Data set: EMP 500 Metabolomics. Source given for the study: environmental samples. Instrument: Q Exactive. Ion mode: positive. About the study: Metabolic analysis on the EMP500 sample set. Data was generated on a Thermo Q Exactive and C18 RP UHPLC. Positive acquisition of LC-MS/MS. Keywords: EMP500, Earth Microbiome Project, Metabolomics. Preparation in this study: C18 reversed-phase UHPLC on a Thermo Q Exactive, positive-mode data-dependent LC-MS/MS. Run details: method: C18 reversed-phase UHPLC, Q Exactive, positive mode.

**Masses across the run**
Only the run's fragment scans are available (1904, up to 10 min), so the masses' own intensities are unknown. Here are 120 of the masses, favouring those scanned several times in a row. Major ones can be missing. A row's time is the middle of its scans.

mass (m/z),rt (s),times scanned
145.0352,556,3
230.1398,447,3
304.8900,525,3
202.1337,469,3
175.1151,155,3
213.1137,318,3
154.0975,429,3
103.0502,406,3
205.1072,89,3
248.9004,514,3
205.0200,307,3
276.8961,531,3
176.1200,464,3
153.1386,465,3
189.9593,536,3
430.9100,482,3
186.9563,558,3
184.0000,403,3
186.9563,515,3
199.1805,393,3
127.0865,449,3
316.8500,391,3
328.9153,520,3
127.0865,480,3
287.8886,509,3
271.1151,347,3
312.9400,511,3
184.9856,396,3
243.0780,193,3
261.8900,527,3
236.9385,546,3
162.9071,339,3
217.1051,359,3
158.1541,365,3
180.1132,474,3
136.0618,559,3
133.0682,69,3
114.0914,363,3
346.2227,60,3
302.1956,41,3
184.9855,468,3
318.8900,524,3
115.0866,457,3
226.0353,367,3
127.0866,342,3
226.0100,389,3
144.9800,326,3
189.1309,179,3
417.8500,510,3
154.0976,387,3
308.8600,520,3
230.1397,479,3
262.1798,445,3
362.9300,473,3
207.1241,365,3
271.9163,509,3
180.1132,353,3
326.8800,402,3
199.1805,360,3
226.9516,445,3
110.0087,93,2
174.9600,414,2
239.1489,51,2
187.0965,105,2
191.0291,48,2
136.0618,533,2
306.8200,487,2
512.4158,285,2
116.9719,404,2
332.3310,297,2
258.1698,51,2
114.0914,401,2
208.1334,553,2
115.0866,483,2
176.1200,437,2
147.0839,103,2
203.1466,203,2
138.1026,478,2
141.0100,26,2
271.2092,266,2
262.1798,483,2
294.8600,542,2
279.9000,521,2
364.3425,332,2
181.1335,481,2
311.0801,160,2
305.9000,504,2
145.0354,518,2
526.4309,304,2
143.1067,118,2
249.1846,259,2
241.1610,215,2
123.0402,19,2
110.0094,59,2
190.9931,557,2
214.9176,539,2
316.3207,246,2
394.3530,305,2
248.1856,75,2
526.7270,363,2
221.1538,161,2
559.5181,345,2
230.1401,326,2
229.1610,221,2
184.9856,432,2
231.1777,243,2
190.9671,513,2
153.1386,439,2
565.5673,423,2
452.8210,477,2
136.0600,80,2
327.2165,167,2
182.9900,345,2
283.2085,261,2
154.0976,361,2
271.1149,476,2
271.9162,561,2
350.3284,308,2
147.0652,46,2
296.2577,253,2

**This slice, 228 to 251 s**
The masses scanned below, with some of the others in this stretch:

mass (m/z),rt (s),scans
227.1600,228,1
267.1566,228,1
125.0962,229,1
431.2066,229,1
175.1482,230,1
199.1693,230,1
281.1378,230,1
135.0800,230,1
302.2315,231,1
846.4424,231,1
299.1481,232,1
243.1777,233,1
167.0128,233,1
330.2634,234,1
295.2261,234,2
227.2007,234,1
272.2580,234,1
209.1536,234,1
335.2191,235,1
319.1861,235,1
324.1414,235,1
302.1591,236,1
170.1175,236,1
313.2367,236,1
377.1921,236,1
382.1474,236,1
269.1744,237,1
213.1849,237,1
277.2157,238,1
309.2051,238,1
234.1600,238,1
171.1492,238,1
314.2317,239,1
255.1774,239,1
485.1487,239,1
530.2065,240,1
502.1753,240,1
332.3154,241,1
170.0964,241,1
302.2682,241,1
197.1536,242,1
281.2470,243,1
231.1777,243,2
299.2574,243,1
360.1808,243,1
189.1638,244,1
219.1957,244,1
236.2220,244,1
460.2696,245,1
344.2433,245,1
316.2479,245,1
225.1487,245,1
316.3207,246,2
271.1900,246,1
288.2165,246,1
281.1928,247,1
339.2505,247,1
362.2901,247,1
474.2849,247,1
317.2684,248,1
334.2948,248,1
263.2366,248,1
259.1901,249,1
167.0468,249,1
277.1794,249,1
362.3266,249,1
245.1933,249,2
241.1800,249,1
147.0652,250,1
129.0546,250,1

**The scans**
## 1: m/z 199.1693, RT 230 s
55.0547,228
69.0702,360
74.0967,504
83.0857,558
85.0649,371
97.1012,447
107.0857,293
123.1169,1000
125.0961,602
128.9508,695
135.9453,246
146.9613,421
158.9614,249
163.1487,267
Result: Tentatively 5-Dodecanolide, CCCCCCCC1CCCC(=O)O1 or a related isomer (C12H22O2, [M+H]+). Confidence 0.60.
Ranked candidates for C12H22O2 [M+H]+:
  5-Dodecanolide, CCCCCCCC1CCCC(=O)O1: 0.34
  7-Hexyloxepan-2-one, CCCCCCC1CCCCC(=O)O1: 0.14
  gamma-Dodecalactone, CCCCCCCCC1CCC(=O)O1: 0.08
  something else: 0.44
Peaks:
  m/z 55.0547 C4H7+
  m/z 69.0702 C5H9+
  m/z 83.0857 C6H11+
  m/z 85.0649 C5H9O+
  m/z 97.1012 C7H13+
  m/z 107.0857 C8H11+
  m/z 123.1169 C9H15+
  m/z 125.0961 C8H13O+
  m/z 163.1487 C12H19+

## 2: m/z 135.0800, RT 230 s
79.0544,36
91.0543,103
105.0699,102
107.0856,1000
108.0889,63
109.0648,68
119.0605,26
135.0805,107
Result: C9H11O+; most likely C9H10O as [M+H]+. No structure assigned. Confidence 0.88. Likely class: Benzene and substituted derivatives.
Ranked candidates for C9H10O [M+H]+:
  3,4-Dimethylbenzaldehyde, Cc1ccc(C=O)cc1C: 0.15
  2,4-Dimethylbenzaldehyde, Cc1ccc(C=O)c(C)c1: 0.07
  3,5-Dimethylbenzaldehyde, Cc1cc(C)cc(C=O)c1: 0.04
  something else: 0.74
Peaks:
  m/z 91.0543 C7H7+
  m/z 105.0699 C8H9+
  m/z 107.0856 C8H11+
  m/z 109.0648 C7H9O+
  m/z 135.0805 precursor

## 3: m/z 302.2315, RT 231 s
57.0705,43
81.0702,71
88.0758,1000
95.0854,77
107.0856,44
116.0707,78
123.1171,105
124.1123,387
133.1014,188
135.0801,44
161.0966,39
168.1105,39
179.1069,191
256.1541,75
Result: Best ion formula, uncertain: C16H32NO4+. Confidence 0.78.
Ranked candidates for C16H31NO4 [M+H]+:
  N-tetradecanoyl-(2S)-hydroxyglycine, CCCCCCCCCCCCCC(=O)NC(O)C(=O)O: 0.19
  something else: 0.81
Peaks:
  m/z 57.0705 C4H9+
  m/z 81.0702 C6H9+
  m/z 88.0758 C4H10NO+
  m/z 95.0854 C7H11+
  m/z 107.0856 C8H11+
  m/z 116.0707 C5H10NO2+
  m/z 123.1171 C9H15+
  m/z 124.1123 C8H14N+
  m/z 133.1014 C10H13+
  m/z 135.0801 C9H11O+

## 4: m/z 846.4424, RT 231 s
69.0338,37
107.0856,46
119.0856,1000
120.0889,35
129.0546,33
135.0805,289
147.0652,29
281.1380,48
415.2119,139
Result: Best ion formula, uncertain: C48H64NO12+. This ion alone may not settle the call. Confidence 0.70.
Peaks:
  m/z 107.0856 C8H11+
  m/z 119.0856 C9H11+
  m/z 135.0805 C9H11O+
  m/z 281.1380 C15H21O5+
  m/z 415.2119 C24H31O6+

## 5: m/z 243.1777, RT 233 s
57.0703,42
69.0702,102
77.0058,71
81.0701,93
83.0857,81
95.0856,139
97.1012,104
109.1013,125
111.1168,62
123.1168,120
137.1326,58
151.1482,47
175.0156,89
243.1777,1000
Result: C14H27OS+; most likely C14H26OS as [M+H]+. No structure assigned. A better scan would help confirm this. Confidence 0.73.
Peaks:
  m/z 57.0703 C4H9+
  m/z 69.0702 C5H9+
  m/z 77.0058 C2H5OS+
  m/z 81.0701 C6H9+
  m/z 83.0857 C6H11+
  m/z 95.0856 C7H11+
  m/z 97.1012 C7H13+
  m/z 109.1013 C8H13+
  m/z 111.1168 C8H15+
  m/z 123.1168 C9H15+
  m/z 137.1326 C10H17+
  m/z 151.1482 C11H19+
  m/z 243.1777 precursor

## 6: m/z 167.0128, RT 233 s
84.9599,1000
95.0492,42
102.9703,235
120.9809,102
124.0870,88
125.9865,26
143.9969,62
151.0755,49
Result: Reads as inorganic or metal-containing ion. Confidence 0.80.

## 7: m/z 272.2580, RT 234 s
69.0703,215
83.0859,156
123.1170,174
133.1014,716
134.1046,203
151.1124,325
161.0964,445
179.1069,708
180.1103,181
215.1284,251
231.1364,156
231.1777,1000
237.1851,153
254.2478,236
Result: Best ion formula, uncertain: C16H34NO2+. Some main peaks are unassigned, so the spectrum may be mixed.

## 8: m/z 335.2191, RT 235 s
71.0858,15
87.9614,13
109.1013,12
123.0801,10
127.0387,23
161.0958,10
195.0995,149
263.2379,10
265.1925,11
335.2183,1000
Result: Best ion formula, uncertain: C18H32NaO4+. Confidence 0.69.
Peaks:
  m/z 71.0858 C5H11+
  m/z 109.1013 C8H13+
  m/z 123.0801 C8H11O+
  m/z 127.0387 C6H7O3+
  m/z 161.0958 C11H13O+
  m/z 195.0995 C9H16NaO3+
  m/z 335.2183 precursor

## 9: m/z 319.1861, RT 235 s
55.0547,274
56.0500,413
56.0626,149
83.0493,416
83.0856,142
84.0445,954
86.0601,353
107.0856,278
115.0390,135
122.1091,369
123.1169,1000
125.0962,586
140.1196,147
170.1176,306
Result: C14H27N2O6+; most likely C14H23NO6 as [M+NH4]+. No structure assigned. This ion alone may not settle the call. Confidence 0.83.
Peaks:
  m/z 55.0547 C4H7+
  m/z 56.0500 C3H6N+
  m/z 83.0493 C5H7O+
  m/z 83.0856 C6H11+
  m/z 84.0445 C4H6NO+
  m/z 86.0601 C4H8NO+
  m/z 107.0856 C8H11+
  m/z 115.0390 C5H7O3+
  m/z 123.1169 C9H15+
  m/z 125.0962 C8H13O+
  m/z 170.1176 C9H16NO2+

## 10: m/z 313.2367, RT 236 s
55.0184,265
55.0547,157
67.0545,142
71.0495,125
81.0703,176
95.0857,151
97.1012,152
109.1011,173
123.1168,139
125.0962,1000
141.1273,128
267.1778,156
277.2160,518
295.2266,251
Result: A weak lead: FA 18:2;O2, C18H32O4, [M+H]+. Confidence 0.85.
Peaks:
  m/z 55.0184 C3H3O+
  m/z 55.0547 C4H7+
  m/z 67.0545 C5H7+
  m/z 71.0495 C4H7O+
  m/z 81.0703 C6H9+
  m/z 95.0857 C7H11+
  m/z 97.1012 C7H13+
  m/z 109.1011 C8H13+
  m/z 123.1168 C9H15+
  m/z 125.0962 C8H13O+
  m/z 141.1273 C9H17O+
  m/z 277.2160 C18H29O2+
  m/z 295.2266 C18H31O3+

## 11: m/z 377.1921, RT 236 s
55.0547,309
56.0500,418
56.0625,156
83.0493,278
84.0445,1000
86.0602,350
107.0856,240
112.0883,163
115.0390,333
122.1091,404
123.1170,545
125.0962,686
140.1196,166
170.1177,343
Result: Best ion formula, uncertain: C19H30NaO6+. A better scan would help confirm this. Confidence 0.74.
Peaks:
  m/z 55.0547 C4H7+
  m/z 83.0493 C5H7O+
  m/z 107.0856 C8H11+
  m/z 115.0390 C5H7O3+
  m/z 123.1170 C9H15+
  m/z 125.0962 C8H13O+

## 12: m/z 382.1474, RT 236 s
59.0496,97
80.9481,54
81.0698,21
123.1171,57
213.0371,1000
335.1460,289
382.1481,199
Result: Best ion formula, uncertain: C16H25NNaO8+. Confidence 0.64.
Peaks:
  m/z 59.0496 C3H7O+
  m/z 123.1171 C9H15+
  m/z 213.0371 C7H10NaO6+
  m/z 382.1481 precursor

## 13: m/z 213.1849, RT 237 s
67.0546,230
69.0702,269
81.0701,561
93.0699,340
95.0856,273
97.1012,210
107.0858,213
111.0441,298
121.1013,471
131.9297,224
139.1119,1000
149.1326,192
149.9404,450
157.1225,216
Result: C13H25O2+; most likely C13H24O2 as [M+H]+. No structure assigned. Confidence 0.72.
Peaks:
  m/z 67.0546 C5H7+
  m/z 69.0702 C5H9+
  m/z 81.0701 C6H9+
  m/z 93.0699 C7H9+
  m/z 95.0856 C7H11+
  m/z 97.1012 C7H13+
  m/z 107.0858 C8H11+
  m/z 139.1119 C9H15O+
  m/z 149.1326 C11H17+
  m/z 157.1225 C9H17O2+

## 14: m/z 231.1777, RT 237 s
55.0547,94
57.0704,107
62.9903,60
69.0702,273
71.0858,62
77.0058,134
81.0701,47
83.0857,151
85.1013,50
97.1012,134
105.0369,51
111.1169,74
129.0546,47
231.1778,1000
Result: C13H27OS+; most likely C13H26OS as [M+H]+. No structure assigned. Confidence 0.76.
Ranked candidates for C13H26OS [M+H]+:
  1-sulfinyltridecane, CCCCCCCCCCCCC=S=O: 0.11
  something else: 0.89
Peaks:
  m/z 55.0547 C4H7+
  m/z 57.0704 C4H9+
  m/z 62.9903 CH3OS+
  m/z 69.0702 C5H9+
  m/z 71.0858 C5H11+
  m/z 77.0058 C2H5OS+
  m/z 81.0701 C6H9+
  m/z 83.0857 C6H11+
  m/z 85.1013 C6H13+
  m/z 97.1012 C7H13+
  m/z 105.0369 C4H9OS+
  m/z 111.1169 C8H15+
  m/z 231.1778 precursor

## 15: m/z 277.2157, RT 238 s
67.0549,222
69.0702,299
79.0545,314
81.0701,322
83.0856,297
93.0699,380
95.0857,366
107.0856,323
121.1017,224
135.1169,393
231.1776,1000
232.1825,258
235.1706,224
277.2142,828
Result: Appears at about the same time as scan 10, and together they fit one molecule, C18H32O4, as [M+H]+ there and [M+H-2H2O]+ here. From this scan alone: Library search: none. No confident formula. By mass alone: 135.1169 C10H15+, 121.1017 C9H13+, 107.0856 C8H11+, 95.0857 C7H11+, 93.0699 C7H9+, 83.0856 C6H11+, 81.0701 C6H9+, 79.0545 C6H7+, 69.0702 C5H9+, 67.0549 C5H7+.

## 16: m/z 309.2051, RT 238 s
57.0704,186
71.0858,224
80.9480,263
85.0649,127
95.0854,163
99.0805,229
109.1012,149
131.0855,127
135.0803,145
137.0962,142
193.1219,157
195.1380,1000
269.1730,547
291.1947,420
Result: Best ion formula, uncertain: C18H29O4+. Confidence 0.59.
Peaks:
  m/z 57.0704 C4H9+
  m/z 71.0858 C5H11+
  m/z 85.0649 C5H9O+
  m/z 95.0854 C7H11+
  m/z 99.0805 C6H11O+
  m/z 109.1012 C8H13+
  m/z 131.0855 C10H11+
  m/z 135.0803 C9H11O+
  m/z 137.0962 C9H13O+
  m/z 193.1219 C12H17O2+
  m/z 195.1380 C12H19O2+
  m/z 291.1947 C18H27O3+

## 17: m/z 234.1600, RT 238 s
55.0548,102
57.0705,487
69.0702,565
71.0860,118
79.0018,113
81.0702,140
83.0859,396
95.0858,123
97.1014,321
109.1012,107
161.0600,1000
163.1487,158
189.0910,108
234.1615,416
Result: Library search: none. No confident formula. By mass alone: 163.1487 C12H19+, 109.1012 C8H13+, 97.1014 C7H13+, 95.0858 C7H11+, 83.0859 C6H11+, 81.0702 C6H9+, 71.0860 C5H11+, 69.0702 C5H9+, 57.0705 C4H9+, 55.0548 C4H7+.

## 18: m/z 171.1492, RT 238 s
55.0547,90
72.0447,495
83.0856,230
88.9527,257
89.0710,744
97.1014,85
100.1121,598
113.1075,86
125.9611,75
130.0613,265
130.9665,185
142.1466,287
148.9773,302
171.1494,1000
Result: C9H19N2O+; most likely C9H18N2O as [M+H]+. No structure assigned. Confidence 0.89.
Ranked candidates for C9H18N2O [M+H]+:
  3-Cyclohexyl-1,1-dimethylurea, CN(C)C(=O)NC1CCCCC1: 0.32
  1-Cyclohexyl-3-ethylurea, CCNC(=O)NC1CCCCC1: 0.04
  something else: 0.64
Peaks:
  m/z 55.0547 C4H7+
  m/z 72.0447 C3H6NO+
  m/z 83.0856 C6H11+
  m/z 89.0710 C3H9N2O+
  m/z 97.1014 C7H13+
  m/z 100.1121 C6H14N+
  m/z 113.1075 C6H13N2+
  m/z 171.1494 precursor

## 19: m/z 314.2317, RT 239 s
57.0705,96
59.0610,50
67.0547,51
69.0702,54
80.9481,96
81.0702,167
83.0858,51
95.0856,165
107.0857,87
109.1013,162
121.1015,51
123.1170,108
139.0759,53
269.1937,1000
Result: Ion formula C17H32NO4+; adduct and structure open. A better scan would help confirm this. Some main peaks are unassigned, so the spectrum may be mixed.

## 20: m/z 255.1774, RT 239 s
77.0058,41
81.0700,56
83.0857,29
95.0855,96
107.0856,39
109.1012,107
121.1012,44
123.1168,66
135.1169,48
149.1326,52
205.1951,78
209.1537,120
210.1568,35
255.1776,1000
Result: Best ion formula, uncertain: C15H27OS+. A better scan would help confirm this. Confidence 0.75.
Peaks:
  m/z 77.0058 C2H5OS+
  m/z 81.0700 C6H9+
  m/z 83.0857 C6H11+
  m/z 95.0855 C7H11+
  m/z 107.0856 C8H11+
  m/z 109.1012 C8H13+
  m/z 121.1012 C9H13+
  m/z 123.1168 C9H15+
  m/z 135.1169 C10H15+
  m/z 149.1326 C11H17+
  m/z 205.1951 C15H25+
  m/z 255.1776 precursor

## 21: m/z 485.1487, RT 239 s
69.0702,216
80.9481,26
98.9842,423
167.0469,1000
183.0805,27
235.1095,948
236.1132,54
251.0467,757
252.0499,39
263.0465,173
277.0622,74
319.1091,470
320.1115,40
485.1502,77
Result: Best ion formula, uncertain: C22H31O8P2+. Confidence 0.66.
Ranked candidates for C22H30O8P2 [M+H]+:
  CC1(C)COP(=O)(OCC(C)(C)COP(=O)(Oc2ccccc2)Oc2ccccc2)OC1 (in silico): 0.19
  something else: 0.81
Peaks:
  m/z 69.0702 C5H9+
  m/z 98.9842 H4O4P+
  m/z 167.0469 C5H12O4P+
  m/z 235.1095 C10H20O4P+
  m/z 251.0467 C12H12O4P+
  m/z 263.0465 C13H12O4P+
  m/z 277.0622 C14H14O4P+
  m/z 319.1091 C17H20O4P+
  m/z 485.1502 precursor

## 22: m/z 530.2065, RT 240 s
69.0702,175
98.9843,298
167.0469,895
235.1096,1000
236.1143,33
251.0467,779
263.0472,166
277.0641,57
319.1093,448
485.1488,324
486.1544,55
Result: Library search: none. No confident formula. Mass differences fit C2H7N to 485.1488. By mass alone: 69.0702 C5H9+.

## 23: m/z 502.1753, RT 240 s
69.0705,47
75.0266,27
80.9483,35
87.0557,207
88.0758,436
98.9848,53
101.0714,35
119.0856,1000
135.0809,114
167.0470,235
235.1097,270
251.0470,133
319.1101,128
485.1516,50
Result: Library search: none. Ranked ion formulas (unconfirmed): C23H28N5O6S+ 0.20. By mass alone: 135.0809 C9H11O+, 119.0856 C9H11+, 88.0758 C4H10NO+, 87.0557 C3H7N2O+.

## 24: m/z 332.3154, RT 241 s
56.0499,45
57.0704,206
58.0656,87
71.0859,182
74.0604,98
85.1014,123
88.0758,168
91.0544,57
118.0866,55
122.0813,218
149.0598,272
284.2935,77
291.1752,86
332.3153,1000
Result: Best ion formula, uncertain: C19H42NO3+. A better scan would help confirm this. Confidence 0.88.
Peaks:
  m/z 56.0499 C3H6N+
  m/z 57.0704 C4H9+
  m/z 58.0656 C3H8N+
  m/z 71.0859 C5H11+
  m/z 74.0604 C3H8NO+
  m/z 85.1014 C6H13+
  m/z 88.0758 C4H10NO+
  m/z 91.0544 C7H7+
  m/z 118.0866 C5H12NO2+
  m/z 122.0813 C4H12NO3+
  m/z 332.3153 precursor

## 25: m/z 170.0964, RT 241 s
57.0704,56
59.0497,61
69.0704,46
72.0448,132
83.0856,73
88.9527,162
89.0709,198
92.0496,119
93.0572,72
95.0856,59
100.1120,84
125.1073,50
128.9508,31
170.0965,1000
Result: Ion formula C12H12N+; adduct and structure open.

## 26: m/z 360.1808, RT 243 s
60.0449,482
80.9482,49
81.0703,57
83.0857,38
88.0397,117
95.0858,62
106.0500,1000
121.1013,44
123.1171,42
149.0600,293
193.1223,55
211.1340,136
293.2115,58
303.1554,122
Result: Best ion formula, uncertain: C20H26NO5+. A better scan would help confirm this. Confidence 0.76.
Peaks:
  m/z 60.0449 C2H6NO+
  m/z 81.0703 C6H9+
  m/z 88.0397 C3H6NO2+
  m/z 95.0858 C7H11+
  m/z 106.0500 C3H8NO3+
  m/z 121.1013 C9H13+
  m/z 123.1171 C9H15+
  m/z 149.0600 C9H9O2+
  m/z 193.1223 C12H17O2+
  m/z 211.1340 C12H19O3+

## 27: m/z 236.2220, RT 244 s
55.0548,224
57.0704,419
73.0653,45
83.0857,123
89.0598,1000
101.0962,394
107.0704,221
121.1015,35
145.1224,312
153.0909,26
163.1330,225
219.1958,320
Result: Likely 1-[2-(2-butoxyethoxy)ethoxy]butane, CCCCOCCOCCOCCCC (C12H26O3, [M+NH4]+). Confidence 0.76.
Ranked candidates for C12H26O3 [M+NH4]+:
  1-[2-(2-butoxyethoxy)ethoxy]butane, CCCCOCCOCCOCCCC: 0.76
  something else: 0.24
Peaks:
  m/z 55.0548 C4H7+
  m/z 57.0704 C4H9+ (*CCCC)
  m/z 73.0653 C4H9O+ (*OCCCC)
  m/z 83.0857 C6H11+
  m/z 101.0962 C6H13O+ (*CCOCCCC)
  m/z 107.0704 C4H11O3+
  m/z 163.1330 C8H19O3+ (*OCCOCCOCCCC)
  m/z 219.1958 C12H27O3+

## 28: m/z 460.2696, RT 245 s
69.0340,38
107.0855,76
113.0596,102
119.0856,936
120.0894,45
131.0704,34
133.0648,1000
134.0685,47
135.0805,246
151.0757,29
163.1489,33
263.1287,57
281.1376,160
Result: C26H38NO6+; most likely C26H34O6 as [M+NH4]+. No structure assigned. Confidence 0.82.
Peaks:
  m/z 107.0855 C8H11+
  m/z 113.0596 C6H9O2+
  m/z 119.0856 C9H11+
  m/z 133.0648 C9H9O+
  m/z 135.0805 C9H11O+
  m/z 263.1287 C15H19O4+
  m/z 281.1376 C15H21O5+

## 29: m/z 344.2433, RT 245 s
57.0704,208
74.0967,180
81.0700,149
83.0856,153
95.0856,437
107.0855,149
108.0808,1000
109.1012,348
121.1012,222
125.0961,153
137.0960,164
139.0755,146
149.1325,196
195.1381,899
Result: Best ion formula, uncertain: C18H34NO5+. Confidence 0.79.
Peaks:
  m/z 57.0704 C4H9+
  m/z 74.0967 C4H12N+
  m/z 81.0700 C6H9+
  m/z 83.0856 C6H11+
  m/z 95.0856 C7H11+
  m/z 107.0855 C8H11+
  m/z 108.0808 C7H10N+
  m/z 109.1012 C8H13+
  m/z 121.1012 C9H13+
  m/z 125.0961 C8H13O+
  m/z 137.0960 C9H13O+
  m/z 139.0755 C8H11O2+
  m/z 149.1325 C11H17+
  m/z 195.1381 C12H19O2+

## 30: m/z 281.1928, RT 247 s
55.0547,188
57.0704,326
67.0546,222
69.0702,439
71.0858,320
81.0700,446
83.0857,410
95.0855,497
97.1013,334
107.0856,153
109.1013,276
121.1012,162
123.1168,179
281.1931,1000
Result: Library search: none. Ranked ion formulas (unconfirmed): C17H29OS+ 0.24. By mass alone: 123.1168 C9H15+, 121.1012 C9H13+, 109.1013 C8H13+, 107.0856 C8H11+, 97.1013 C7H13+, 95.0855 C7H11+, 83.0857 C6H11+, 81.0700 C6H9+, 71.0858 C5H11+, 69.0702 C5H9+, 67.0546 C5H7+, 57.0704 C4H9+, 55.0547 C4H7+.

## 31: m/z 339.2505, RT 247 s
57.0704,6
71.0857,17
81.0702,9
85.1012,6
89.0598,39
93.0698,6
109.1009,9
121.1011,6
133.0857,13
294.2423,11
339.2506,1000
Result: C18H36NaO4+; most likely C18H36O4 as [M+Na]+. No structure assigned. Confidence 0.92.
Peaks:
  m/z 57.0704 C4H9+
  m/z 71.0857 C5H11+
  m/z 81.0702 C6H9+
  m/z 85.1012 C6H13+
  m/z 93.0698 C7H9+
  m/z 109.1009 C8H13+
  m/z 121.1011 C9H13+
  m/z 339.2506 precursor

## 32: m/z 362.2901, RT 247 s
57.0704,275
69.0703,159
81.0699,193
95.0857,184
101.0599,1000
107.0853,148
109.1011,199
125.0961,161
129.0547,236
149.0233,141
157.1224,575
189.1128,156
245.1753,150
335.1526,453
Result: C19H40NO5+; most likely C19H36O5 as [M+NH4]+. No structure assigned. Confidence 0.94.
Ranked candidates for C19H36O5 [M+NH4]+:
  methyl 8-(5-octyl-1,2,4-trioxolan-3-yl)octanoate, CCCCCCCCC1OOC(CCCCCCCC(=O)OC)O1: 0.09
  10-(9-hydroxynonoxy)-10-oxodecanoic acid, O=C(O)CCCCCCCCC(=O)OCCCCCCCCCO: 0.05
  9-(10-hydroxydecoxy)-9-oxononanoic acid, O=C(O)CCCCCCCC(=O)OCCCCCCCCCCO: 0.03
  something else: 0.83
Peaks:
  m/z 57.0704 C4H9+
  m/z 69.0703 C5H9+
  m/z 81.0699 C6H9+
  m/z 95.0857 C7H11+
  m/z 101.0599 C5H9O2+
  m/z 107.0853 C8H11+
  m/z 109.1011 C8H13+
  m/z 125.0961 C8H13O+
  m/z 129.0547 C6H9O3+
  m/z 157.1224 C9H17O2+
  m/z 189.1128 C9H17O4+
  m/z 245.1753 C13H25O4+

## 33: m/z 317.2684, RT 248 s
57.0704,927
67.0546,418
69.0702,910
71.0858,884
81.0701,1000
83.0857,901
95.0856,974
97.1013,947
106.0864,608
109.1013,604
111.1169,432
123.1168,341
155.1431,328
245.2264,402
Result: Elutes with scan 31, and together they fit one molecule, C18H36O4, as [M+Na]+ there and [M+H]+ here. The ion is then C18H37O4+.
Peaks:
  m/z 57.0704 C4H9+
  m/z 67.0546 C5H7+
  m/z 69.0702 C5H9+
  m/z 71.0858 C5H11+
  m/z 81.0701 C6H9+
  m/z 83.0857 C6H11+
  m/z 95.0856 C7H11+
  m/z 97.1013 C7H13+
  m/z 109.1013 C8H13+
  m/z 111.1169 C8H15+
  m/z 123.1168 C9H15+
  m/z 155.1431 C10H19O+
  m/z 245.2264 C18H29+

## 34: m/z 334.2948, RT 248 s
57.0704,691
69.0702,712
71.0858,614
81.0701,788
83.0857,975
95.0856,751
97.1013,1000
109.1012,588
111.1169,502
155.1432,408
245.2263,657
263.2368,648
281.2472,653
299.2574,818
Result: Appears at about the same time as scan 31, and the two masses fit one molecule, C18H36O4, as [M+Na]+ there and [M+NH4]+ here. Tentative: 9,10-Dihydroxystearic acid (C18H36O4, [M+NH4]+), CCCCCCCCC(O)C(O)CCCCCCCC(=O)O, or a close isomer. In shorthand, FA 18:0;O2. Chain, branch and double-bond positions are not determined.
Peaks:
  m/z 57.0704 C4H9+
  m/z 69.0702 C5H9+
  m/z 71.0858 C5H11+
  m/z 81.0701 C6H9+
  m/z 83.0857 C6H11+
  m/z 95.0856 C7H11+
  m/z 97.1013 C7H13+
  m/z 109.1012 C8H13+
  m/z 245.2263 C18H29+
  m/z 263.2368 C18H31O+
  m/z 281.2472 C18H33O2+
  m/z 299.2574 C18H35O3+

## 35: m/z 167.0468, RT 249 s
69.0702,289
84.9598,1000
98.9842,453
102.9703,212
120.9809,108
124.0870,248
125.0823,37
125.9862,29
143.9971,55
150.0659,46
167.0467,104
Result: Best ion formula, uncertain: C5H12O4P+. This ion alone may not settle the call. Some main peaks are unassigned, so the spectrum may be mixed.

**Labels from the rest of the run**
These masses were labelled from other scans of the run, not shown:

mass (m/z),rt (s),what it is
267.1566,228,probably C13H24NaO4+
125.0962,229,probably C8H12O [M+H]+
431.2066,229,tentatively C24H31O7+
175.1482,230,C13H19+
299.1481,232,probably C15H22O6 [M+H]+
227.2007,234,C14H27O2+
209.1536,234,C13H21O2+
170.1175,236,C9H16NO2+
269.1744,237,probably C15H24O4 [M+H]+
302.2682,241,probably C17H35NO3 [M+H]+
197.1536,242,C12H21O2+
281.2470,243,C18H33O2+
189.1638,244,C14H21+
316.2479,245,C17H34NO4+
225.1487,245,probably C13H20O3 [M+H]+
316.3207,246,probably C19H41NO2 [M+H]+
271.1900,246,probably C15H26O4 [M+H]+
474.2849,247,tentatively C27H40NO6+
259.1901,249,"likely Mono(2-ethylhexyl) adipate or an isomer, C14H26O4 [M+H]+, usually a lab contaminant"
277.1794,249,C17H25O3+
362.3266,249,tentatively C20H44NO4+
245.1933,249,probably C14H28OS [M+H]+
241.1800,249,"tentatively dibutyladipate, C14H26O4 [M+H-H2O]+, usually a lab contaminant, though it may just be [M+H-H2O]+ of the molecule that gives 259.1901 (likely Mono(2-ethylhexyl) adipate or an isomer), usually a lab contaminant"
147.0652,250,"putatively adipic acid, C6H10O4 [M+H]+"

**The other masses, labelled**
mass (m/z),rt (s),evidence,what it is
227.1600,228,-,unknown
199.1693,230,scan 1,"tentatively 5-Dodecanolide or an isomer, C12H22O2 [M+H]+"
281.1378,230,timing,probably [M+H-H2O]+ of the molecule that gives 299.1481 (C15H22O6)
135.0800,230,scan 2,probably C9H10O [M+H]+
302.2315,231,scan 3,tentatively C16H32NO4+
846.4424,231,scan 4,tentatively C48H64NO12+
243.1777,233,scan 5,probably C14H26OS [M+H]+
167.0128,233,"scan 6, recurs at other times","probably an inorganic or metal-containing ion (perhaps background, or a peak's tail)"
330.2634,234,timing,probably [M+NH4]+ of the molecule that gives 313.2367 (tentatively FA 18:2;O2)
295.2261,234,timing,probably [M+H-H2O]+ of the molecule that gives 313.2367 (tentatively FA 18:2;O2)
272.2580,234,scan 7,tentatively C16H34NO2+ (the spectrum may be mixed)
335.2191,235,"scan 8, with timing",probably [M+Na]+ of the molecule that gives 313.2367 (tentatively FA 18:2;O2)
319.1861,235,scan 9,probably C14H23NO6 [M+NH4]+
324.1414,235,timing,probably [M+Na]+ of the molecule that gives 319.1861 (C14H23NO6)
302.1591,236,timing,probably [M+H]+ of the molecule that gives 319.1861 (C14H23NO6)
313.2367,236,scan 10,"tentatively FA 18:2;O2, C18H32O4 [M+H]+"
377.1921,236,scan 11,tentatively C19H30NaO6+
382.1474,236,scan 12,tentatively C16H25NNaO8+
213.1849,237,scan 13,probably C13H24O2 [M+H]+
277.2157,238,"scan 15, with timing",probably [M+H-2H2O]+ of the molecule that gives 313.2367 (tentatively FA 18:2;O2)
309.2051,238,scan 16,tentatively C18H29O4+
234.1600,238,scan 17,unknown
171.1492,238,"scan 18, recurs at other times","probably C9H18N2O [M+H]+ (perhaps background, or a peak's tail)"
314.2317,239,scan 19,probably C17H32NO4+ (the spectrum may be mixed)
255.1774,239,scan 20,tentatively C15H27OS+
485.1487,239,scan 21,tentatively C22H31O8P2+
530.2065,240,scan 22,unknown
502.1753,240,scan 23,unknown
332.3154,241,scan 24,tentatively C19H42NO3+
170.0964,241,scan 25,probably C12H12N+
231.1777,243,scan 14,probably C13H26OS [M+H]+
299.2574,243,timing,"probably [M+H-H2O]+ of the molecule that gives 334.2948 (tentatively 9,10-Dihydroxystearic acid or an isomer)"
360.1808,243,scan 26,tentatively C20H26NO5+
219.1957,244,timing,"probably [M+H]+ of the molecule that gives 236.2220 (likely 1-[2-(2-butoxyethoxy)ethoxy]butane), usually a lab contaminant"
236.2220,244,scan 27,"likely 1-[2-(2-butoxyethoxy)ethoxy]butane, C12H26O3 [M+NH4]+, usually a lab contaminant"
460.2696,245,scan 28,probably C26H34O6 [M+NH4]+
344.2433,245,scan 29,tentatively C18H34NO5+
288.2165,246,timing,probably [M+NH4]+ of the molecule that gives 271.1900 (C15H26O4)
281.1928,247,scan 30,unknown
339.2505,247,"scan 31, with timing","probably [M+Na]+ of the molecule that gives 334.2948 (tentatively 9,10-Dihydroxystearic acid or an isomer)"
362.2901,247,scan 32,probably C19H36O5 [M+NH4]+
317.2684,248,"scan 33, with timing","probably [M+H]+ of the molecule that gives 334.2948 (tentatively 9,10-Dihydroxystearic acid or an isomer)"
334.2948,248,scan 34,"tentatively 9,10-Dihydroxystearic acid or an isomer, C18H36O4 [M+NH4]+"
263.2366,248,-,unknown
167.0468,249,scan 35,tentatively C5H12O4P+ (the spectrum may be mixed)
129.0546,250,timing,probably [M+H-H2O]+ of the molecule that gives 147.0652 (putatively adipic acid)

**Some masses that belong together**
- At 232 s, 2 masses probably come from one molecule, C15H22O6: 299.1481 [M+H]+ and 281.1378 [M+H-H2O]+.
- At 235 s, 3 masses probably come from one molecule, C14H23NO6: 319.1861 [M+NH4]+, 302.1591 [M+H]+ and 324.1414 [M+Na]+.
- At 236 s, 5 masses probably come from one molecule, tentatively FA 18:2;O2 (C18H32O4): 313.2367 [M+H]+, 335.2191 [M+Na]+, 330.2634 [M+NH4]+, 295.2261 [M+H-H2O]+ and 277.2157 [M+H-2H2O]+.
- At 244 s, 2 masses probably come from one molecule, likely 1-[2-(2-butoxyethoxy)ethoxy]butane (C12H26O3), usually a lab contaminant: 236.2220 [M+NH4]+ and 219.1957 [M+H]+.
- At 246 s, 2 masses probably come from one molecule, C15H26O4: 271.1900 [M+H]+ and 288.2165 [M+NH4]+.
- At 248 s, 4 masses probably come from one molecule, tentatively 9,10-Dihydroxystearic acid or an isomer (C18H36O4): 334.2948 [M+NH4]+, 317.2684 [M+H]+, 339.2505 [M+Na]+ and 299.2574 [M+H-H2O]+.
- At 250 s, 2 masses probably come from one molecule, putatively adipic acid (C6H10O4): 147.0652 [M+H]+ and 129.0546 [M+H-H2O]+.